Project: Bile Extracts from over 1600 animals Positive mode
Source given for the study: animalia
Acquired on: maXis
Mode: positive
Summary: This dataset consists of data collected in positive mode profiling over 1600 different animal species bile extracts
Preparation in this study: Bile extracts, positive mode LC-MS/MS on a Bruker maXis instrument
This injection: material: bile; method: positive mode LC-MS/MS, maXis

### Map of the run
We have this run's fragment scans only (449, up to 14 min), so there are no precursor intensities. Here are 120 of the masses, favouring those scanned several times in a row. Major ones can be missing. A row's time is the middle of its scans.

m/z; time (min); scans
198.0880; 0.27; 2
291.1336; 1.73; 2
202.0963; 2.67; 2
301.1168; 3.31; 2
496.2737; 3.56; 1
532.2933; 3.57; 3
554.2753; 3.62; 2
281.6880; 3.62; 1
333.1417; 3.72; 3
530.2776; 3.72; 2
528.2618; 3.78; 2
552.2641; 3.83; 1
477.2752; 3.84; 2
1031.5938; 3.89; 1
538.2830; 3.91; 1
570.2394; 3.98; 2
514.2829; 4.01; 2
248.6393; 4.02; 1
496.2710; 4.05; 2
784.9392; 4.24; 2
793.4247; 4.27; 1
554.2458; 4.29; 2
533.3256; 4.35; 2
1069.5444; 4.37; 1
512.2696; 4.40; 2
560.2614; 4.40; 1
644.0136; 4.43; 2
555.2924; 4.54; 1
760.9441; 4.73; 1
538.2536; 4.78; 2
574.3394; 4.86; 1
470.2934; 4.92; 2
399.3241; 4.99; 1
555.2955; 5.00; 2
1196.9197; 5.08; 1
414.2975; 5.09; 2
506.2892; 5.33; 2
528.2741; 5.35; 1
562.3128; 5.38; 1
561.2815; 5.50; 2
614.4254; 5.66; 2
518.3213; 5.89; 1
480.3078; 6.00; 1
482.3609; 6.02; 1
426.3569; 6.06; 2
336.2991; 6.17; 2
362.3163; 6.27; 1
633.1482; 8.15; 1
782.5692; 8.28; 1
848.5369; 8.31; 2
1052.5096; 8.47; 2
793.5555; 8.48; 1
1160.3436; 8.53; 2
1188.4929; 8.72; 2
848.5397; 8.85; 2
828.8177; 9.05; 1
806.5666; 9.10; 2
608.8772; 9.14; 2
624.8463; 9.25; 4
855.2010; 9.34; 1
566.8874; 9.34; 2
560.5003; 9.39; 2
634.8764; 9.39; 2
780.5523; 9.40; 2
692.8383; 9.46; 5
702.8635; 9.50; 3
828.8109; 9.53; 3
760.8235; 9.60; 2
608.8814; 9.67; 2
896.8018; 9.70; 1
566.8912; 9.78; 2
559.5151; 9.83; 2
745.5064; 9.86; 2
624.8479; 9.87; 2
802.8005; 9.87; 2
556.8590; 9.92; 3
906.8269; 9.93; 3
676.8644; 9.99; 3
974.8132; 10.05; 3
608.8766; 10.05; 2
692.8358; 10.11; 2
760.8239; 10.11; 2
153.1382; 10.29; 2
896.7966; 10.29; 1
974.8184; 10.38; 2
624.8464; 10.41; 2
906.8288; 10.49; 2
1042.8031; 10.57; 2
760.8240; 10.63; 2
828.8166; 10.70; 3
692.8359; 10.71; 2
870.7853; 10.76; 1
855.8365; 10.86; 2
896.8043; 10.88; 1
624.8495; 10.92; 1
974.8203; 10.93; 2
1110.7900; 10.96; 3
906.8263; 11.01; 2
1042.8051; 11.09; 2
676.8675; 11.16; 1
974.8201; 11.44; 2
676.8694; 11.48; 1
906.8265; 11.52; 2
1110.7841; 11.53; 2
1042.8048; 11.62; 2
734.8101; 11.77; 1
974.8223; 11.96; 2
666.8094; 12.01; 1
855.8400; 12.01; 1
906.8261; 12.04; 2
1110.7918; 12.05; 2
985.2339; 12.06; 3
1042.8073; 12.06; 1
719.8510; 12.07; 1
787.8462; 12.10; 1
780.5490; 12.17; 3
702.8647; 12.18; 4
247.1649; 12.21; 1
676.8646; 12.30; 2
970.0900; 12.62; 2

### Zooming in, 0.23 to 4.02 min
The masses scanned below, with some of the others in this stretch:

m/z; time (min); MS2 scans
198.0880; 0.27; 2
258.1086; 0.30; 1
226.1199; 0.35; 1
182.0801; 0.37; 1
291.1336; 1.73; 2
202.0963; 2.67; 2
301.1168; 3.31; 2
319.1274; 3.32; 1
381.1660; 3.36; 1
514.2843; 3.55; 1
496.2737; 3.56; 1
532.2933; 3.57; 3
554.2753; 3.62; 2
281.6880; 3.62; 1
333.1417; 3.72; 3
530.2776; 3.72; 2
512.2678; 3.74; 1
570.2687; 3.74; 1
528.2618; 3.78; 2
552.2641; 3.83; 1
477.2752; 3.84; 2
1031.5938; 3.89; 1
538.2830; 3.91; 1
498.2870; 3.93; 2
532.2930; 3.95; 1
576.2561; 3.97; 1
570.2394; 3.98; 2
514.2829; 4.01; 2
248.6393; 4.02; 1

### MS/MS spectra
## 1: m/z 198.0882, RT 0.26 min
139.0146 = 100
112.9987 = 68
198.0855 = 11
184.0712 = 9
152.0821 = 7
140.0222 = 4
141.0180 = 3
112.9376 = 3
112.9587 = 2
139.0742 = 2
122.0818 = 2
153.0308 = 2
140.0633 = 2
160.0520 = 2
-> Mass differences fit C3H9N to 139.0146. Formula candidates: C6H17NO4P+, score 0.50; C8H12N3O3+, score 0.14.

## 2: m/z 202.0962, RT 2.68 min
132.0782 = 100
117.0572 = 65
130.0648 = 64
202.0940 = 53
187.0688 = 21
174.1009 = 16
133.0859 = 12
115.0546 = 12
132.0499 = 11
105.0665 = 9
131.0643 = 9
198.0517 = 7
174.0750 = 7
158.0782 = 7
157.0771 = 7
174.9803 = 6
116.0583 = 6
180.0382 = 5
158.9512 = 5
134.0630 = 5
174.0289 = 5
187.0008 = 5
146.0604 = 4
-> Mass differences fit CO to 174.1009. Low-mass fragments fit 115.0546 C9H7+.

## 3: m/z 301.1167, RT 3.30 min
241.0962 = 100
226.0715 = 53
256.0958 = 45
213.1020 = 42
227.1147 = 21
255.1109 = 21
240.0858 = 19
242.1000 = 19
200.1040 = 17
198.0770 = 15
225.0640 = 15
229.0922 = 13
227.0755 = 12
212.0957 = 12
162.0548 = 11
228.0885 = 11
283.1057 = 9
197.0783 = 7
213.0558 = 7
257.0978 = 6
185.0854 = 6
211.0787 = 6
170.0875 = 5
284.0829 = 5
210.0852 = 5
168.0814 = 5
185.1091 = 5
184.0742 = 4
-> Mass differences fit CH3NO to 256.0958, CH2O2 to 255.1109, C2H4O2 to 241.0962. Fragments: 256.0958 C15H14NO3+, 241.0962 C14H13N2O2+. Likely formula C16H16N2O4 ([M+H]+, ion C16H17N2O4+). Estimated probability 0.70.
Ranked candidates for C16H16N2O4 [M+H]+:
- C=CC1=C(C)C(=CC2=NC(=O)C(CCC(=O)O)=C2C)NC1=O: 0.14
- CCc1cc(=O)n(C)c2c1C(=O)C1=C(NC(O)C=C1C)C2=O: 0.04
- not listed: 0.82

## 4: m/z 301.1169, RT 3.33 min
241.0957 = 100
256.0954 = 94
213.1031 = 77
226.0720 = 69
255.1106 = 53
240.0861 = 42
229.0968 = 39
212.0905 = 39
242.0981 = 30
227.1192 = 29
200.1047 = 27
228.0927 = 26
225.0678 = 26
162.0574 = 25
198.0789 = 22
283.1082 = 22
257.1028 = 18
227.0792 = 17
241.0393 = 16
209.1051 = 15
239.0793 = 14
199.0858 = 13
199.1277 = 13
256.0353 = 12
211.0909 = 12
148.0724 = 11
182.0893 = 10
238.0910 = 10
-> Mass differences fit H2O to 283.1082, CH3NO to 256.0954, CH2O2 to 255.1106, C2H4O2 to 241.0957. Assigned ions: 256.0954 C15H14NO3+, 255.1106 C15H15N2O2+, 241.0957 C14H13N2O2+, 229.0968 C13H13N2O2+, 213.1031 C13H13N2O+, 212.0905 C10H14NO4+. Likely formula C16H16N2O4 ([M+H]+, ion C16H17N2O4+). Estimated probability 0.73.

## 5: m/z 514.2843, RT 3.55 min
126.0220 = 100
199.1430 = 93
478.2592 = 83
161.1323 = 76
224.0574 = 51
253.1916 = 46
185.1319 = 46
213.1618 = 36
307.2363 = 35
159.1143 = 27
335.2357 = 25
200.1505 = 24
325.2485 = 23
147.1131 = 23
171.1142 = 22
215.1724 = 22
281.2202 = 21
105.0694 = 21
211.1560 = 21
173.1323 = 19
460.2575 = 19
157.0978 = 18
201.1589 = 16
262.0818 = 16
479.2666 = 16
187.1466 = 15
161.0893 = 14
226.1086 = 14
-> Fragments: 478.2592 C26H40NO5S+, 161.1323 C12H17+, 126.0220 C2H8NO3S+. Tentative composition C26H44NO7S+. Estimated probability 0.86.

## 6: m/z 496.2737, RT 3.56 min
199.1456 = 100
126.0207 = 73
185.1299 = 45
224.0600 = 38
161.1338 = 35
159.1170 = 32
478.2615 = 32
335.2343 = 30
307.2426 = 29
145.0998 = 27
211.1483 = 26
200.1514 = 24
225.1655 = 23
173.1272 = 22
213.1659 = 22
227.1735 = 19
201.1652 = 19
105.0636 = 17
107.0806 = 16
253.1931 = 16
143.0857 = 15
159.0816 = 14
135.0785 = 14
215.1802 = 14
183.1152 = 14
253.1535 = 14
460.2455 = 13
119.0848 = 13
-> Mass differences fit H2O to 478.2615. Fragment formulas: 478.2615 C26H40NO5S+, 335.2343 C24H31O+, 224.0600 C7H14NO5S+, 159.1170 C12H15+, 145.0998 C11H13+, 126.0207 C2H8NO3S+. Likely formula C26H41NO6S ([M+H]+, ion C26H42NO6S+). Estimated probability 0.76. Class: Steroids and steroid derivatives.

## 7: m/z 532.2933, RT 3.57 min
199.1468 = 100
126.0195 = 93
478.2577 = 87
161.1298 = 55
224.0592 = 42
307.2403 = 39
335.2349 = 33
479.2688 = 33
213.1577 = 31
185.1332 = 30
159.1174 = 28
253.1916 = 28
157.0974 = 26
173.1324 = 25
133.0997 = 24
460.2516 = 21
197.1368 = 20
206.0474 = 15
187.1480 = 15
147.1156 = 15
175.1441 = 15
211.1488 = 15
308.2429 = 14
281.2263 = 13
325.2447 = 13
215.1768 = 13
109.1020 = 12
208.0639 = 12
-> Likely formula C26H45NO8S ([M+H]+, ion C26H46NO8S+). Estimated probability 0.92. Class: Steroids and steroid derivatives. A better scan would help confirm this.
Ranked candidates for C26H45NO8S [M+H]+:
- CC(CC(O)C(=O)NCCS(=O)(=O)O)C1CC(O)C2C3C(O)CC4CC(O)CCC4(C)C3CCC12C: 0.11
- CC(CC(O)C(=O)NCCS(=O)(=O)O)C1CCC2C3C(O)C(O)C4CC(O)CCC4(C)C3CCC12C (in silico): 0.03
- not listed: 0.86

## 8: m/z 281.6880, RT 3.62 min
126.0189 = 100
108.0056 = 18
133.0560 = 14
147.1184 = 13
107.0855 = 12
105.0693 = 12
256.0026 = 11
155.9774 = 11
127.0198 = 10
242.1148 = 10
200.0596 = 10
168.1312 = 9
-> Not annotated.

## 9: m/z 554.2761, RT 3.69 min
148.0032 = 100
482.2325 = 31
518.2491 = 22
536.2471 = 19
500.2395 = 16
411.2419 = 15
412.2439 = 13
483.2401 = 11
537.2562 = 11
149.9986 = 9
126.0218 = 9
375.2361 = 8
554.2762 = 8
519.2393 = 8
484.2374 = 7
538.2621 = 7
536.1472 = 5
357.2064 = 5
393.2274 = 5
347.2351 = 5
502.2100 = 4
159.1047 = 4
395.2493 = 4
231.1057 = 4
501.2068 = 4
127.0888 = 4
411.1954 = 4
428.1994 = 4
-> Appears at about the same time as scan 7, and the two masses fit one molecule, C26H45NO8S, as [M+H]+ there and [M+Na]+ here. That would make the ion C26H45NNaO8S+.

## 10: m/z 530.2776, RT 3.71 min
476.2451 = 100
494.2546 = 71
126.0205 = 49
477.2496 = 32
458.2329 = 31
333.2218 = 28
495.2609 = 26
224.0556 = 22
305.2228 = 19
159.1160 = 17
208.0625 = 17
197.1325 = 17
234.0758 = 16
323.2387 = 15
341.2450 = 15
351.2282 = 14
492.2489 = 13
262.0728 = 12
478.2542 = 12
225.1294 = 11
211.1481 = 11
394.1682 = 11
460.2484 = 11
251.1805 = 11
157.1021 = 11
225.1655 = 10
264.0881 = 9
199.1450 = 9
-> Mass differences fit 2 H2O to 494.2546, 3 H2O to 476.2451. Peaks explained: 494.2546 C26H40NO6S+, 476.2451 C26H38NO5S+. Likely formula C26H43NO8S ([M+H]+, ion C26H44NO8S+). Estimated probability 0.71.
Ranked candidates for C26H43NO8S [M+H]+:
- CC(C=CC(=O)NCCS(=O)(=O)O)C1CCC2C3C(O)C(O)C4CC(O)CCC4(C)C3CC(O)C12C: 0.21
- CC(CC(O)C(=O)NCCS(=O)(=O)O)C1C=CC2C3C(O)CC4CC(O)CCC4(C)C3CC(O)C12C (in silico): 0.08
- not listed: 0.71

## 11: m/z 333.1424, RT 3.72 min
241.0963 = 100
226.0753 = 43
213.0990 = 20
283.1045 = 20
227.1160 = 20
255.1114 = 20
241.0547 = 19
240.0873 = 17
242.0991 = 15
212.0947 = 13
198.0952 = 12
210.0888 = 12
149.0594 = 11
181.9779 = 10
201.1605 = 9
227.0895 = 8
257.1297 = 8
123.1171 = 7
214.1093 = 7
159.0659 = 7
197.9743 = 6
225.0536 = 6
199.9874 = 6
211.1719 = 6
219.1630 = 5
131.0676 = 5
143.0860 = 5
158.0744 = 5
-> Tentative composition C17H21N2O5+. Another ion of the same compound would help confirm this. Estimated probability 0.70.

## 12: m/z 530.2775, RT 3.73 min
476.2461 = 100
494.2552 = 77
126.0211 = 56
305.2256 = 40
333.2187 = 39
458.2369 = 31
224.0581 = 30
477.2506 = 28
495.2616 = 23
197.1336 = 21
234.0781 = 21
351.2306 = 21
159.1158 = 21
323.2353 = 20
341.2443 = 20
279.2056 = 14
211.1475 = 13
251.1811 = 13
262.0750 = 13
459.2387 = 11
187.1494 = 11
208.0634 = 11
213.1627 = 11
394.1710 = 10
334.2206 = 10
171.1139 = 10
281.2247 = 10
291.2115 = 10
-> Mass differences fit 2 H2O to 494.2552, 3 H2O to 476.2461. Fragment formulas: 494.2552 C26H40NO6S+, 476.2461 C26H38NO5S+, 305.2256 C23H29+, 126.0211 C2H8NO3S+. Likely formula C26H43NO8S ([M+H]+, ion C26H44NO8S+). Estimated probability 0.72.
Ranked candidates for C26H43NO8S [M+H]+:
- CC(C=CC(=O)NCCS(=O)(=O)O)C1CCC2C3C(O)C(O)C4CC(O)CCC4(C)C3CC(O)C12C: 0.21
- CC(CC(O)C(=O)NCCS(=O)(=O)O)C1C=CC2C3C(O)CC4CC(O)CCC4(C)C3CC(O)C12C (in silico): 0.08
- not listed: 0.71

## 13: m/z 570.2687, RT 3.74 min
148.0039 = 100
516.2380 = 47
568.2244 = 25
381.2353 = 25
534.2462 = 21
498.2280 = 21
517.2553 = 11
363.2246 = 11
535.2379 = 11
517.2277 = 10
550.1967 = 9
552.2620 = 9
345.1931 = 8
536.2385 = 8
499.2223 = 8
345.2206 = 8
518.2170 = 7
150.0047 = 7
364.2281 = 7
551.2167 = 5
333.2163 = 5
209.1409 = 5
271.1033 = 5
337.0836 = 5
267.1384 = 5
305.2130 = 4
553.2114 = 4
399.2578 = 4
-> Mass differences fit 2 H2O to 534.2462, 3 H2O to 516.2380. Fragment formulas: 552.2620 C26H43NNaO8S+, 271.1033 C9H19O9+. Tentative composition C26H45NNaO9S+. Estimated probability 0.52.

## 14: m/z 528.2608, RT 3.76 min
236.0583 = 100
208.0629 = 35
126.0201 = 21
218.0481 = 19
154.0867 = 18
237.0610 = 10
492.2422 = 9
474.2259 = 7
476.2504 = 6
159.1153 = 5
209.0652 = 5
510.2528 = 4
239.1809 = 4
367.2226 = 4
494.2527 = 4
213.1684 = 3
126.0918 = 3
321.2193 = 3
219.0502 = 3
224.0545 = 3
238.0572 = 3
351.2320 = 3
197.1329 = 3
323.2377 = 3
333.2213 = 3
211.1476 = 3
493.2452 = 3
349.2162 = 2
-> Likely formula C26H41NO8S ([M+H]+, ion C26H42NO8S+). Estimated probability 0.72. Class: Steroids and steroid derivatives. A better scan would help confirm this.

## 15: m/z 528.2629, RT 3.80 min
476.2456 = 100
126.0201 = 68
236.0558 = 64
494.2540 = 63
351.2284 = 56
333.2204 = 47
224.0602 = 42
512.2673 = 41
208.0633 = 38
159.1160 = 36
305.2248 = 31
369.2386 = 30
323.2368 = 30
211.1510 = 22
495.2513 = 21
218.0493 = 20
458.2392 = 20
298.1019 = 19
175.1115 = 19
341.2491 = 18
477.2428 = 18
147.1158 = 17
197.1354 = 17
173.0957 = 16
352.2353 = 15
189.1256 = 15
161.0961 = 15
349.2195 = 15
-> Mass differences fit C6H8O6 to 352.2353. Tentative composition C26H42NO8S+. A better scan would help confirm this. Estimated probability 0.86.

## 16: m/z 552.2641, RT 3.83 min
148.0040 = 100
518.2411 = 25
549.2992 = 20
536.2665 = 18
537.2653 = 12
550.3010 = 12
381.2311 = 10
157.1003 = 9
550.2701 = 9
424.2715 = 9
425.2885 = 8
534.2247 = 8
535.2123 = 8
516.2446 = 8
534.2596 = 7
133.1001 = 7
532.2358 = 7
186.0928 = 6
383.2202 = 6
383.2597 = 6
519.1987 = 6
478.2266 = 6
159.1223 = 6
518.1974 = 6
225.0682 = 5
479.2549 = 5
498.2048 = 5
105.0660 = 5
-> Tentative composition C26H43NNaO8S+. A better scan would help confirm this. Estimated probability 0.75.

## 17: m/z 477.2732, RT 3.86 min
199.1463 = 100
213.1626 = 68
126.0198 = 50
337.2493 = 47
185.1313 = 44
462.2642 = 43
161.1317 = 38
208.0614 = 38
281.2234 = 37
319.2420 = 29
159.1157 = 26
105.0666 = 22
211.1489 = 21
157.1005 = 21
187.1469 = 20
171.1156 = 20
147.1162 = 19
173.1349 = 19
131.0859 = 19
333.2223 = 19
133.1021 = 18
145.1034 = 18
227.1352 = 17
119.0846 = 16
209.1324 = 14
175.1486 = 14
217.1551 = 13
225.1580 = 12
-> Low-mass fragments fit 131.0859 C10H11+. Formula candidates: C29H37N2O4+, score 0.15.

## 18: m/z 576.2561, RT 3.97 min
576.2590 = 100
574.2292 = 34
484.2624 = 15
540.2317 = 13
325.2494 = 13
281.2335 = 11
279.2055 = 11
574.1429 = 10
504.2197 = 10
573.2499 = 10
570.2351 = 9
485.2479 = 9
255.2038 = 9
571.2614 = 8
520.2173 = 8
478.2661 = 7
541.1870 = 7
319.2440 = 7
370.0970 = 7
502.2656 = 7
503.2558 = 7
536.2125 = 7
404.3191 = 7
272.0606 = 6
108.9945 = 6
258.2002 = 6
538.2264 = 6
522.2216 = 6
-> Mass differences fit 2 H2O to 540.2317, 3 H2O to 522.2216.

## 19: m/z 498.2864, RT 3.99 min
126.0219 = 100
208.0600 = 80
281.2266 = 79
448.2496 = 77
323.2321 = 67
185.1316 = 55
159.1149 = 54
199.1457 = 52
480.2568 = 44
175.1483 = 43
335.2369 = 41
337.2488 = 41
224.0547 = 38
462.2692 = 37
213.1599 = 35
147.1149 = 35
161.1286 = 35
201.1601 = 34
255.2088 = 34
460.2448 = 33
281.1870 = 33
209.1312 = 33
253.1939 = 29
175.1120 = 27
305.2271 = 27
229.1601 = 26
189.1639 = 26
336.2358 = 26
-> Mass differences fit 2 H2O to 462.2692, C6H10O5 to 336.2358. Fragments: 448.2496 C25H38NO4S+, 208.0600 C10H10NO4+, 185.1316 C14H17+, 126.0219 C2H8NO3S+. Tentatively Taurocholic acid, CC(CCC(=O)NCCS(=O)(=O)O)C1CCC2C3C(O)CC4CC(O)CCC4(C)C3CC(O)C12C or a related isomer (C26H45NO7S, [M+H-H2O]+). Estimated probability 0.60.

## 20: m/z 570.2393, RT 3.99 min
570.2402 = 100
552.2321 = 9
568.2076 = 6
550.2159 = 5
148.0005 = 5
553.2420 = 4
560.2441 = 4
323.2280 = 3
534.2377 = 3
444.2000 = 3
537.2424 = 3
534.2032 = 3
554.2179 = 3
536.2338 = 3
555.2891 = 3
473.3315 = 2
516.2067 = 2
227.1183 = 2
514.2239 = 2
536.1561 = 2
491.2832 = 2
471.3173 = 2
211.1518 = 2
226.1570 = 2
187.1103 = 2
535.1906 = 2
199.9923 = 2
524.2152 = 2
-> Mass differences fit H2O to 552.2321, 3 H2O to 516.2067.

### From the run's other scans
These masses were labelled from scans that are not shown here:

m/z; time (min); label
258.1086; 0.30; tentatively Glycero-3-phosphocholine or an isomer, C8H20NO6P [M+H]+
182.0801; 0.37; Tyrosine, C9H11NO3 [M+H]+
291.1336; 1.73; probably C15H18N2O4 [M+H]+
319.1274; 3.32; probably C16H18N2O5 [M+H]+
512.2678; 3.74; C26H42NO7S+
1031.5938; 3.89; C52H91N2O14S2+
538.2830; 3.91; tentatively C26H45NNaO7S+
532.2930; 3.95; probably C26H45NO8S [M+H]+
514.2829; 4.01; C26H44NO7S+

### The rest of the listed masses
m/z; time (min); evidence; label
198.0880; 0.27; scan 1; unknown
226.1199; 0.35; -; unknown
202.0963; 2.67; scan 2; unknown
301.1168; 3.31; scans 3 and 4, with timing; probably [M+H-H2O]+ of the molecule that gives 319.1274 (C16H18N2O5)
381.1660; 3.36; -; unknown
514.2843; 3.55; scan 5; tentatively C26H44NO7S+
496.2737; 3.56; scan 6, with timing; probably [M+H-2H2O]+ of the molecule that gives 532.2933 (C26H45NO8S)
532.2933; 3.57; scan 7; probably C26H45NO8S [M+H]+
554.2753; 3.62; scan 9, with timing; probably [M+Na]+ of the molecule that gives 532.2933 (C26H45NO8S)
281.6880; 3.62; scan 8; unknown
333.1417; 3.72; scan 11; tentatively C17H21N2O5+
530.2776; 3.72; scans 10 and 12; probably C26H43NO8S [M+H]+
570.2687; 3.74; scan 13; tentatively C26H45NNaO9S+
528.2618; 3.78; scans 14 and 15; probably C26H41NO8S [M+H]+
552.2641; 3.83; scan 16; tentatively C26H43NNaO8S+
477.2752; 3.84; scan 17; unknown
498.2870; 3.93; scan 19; tentatively Taurocholic acid or an isomer, C26H45NO7S [M+H-H2O]+
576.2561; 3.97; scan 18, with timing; probably [M+2Na-H]+ of the molecule that gives 532.2930 (C26H45NO8S)
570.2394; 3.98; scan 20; unknown
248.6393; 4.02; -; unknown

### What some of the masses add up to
- At 3.32 min, 2 masses probably come from one molecule, C16H18N2O5: 319.1274 [M+H]+ and 301.1168 [M+H-H2O]+.
- At 3.57 min, 3 masses probably come from one molecule, C26H45NO8S: 532.2933 [M+H]+, 554.2753 [M+Na]+ and 496.2737 [M+H-2H2O]+.
- At 3.95 min, 2 masses probably come from one molecule, C26H45NO8S: 532.2930 [M+H]+ and 576.2561 [M+2Na-H]+.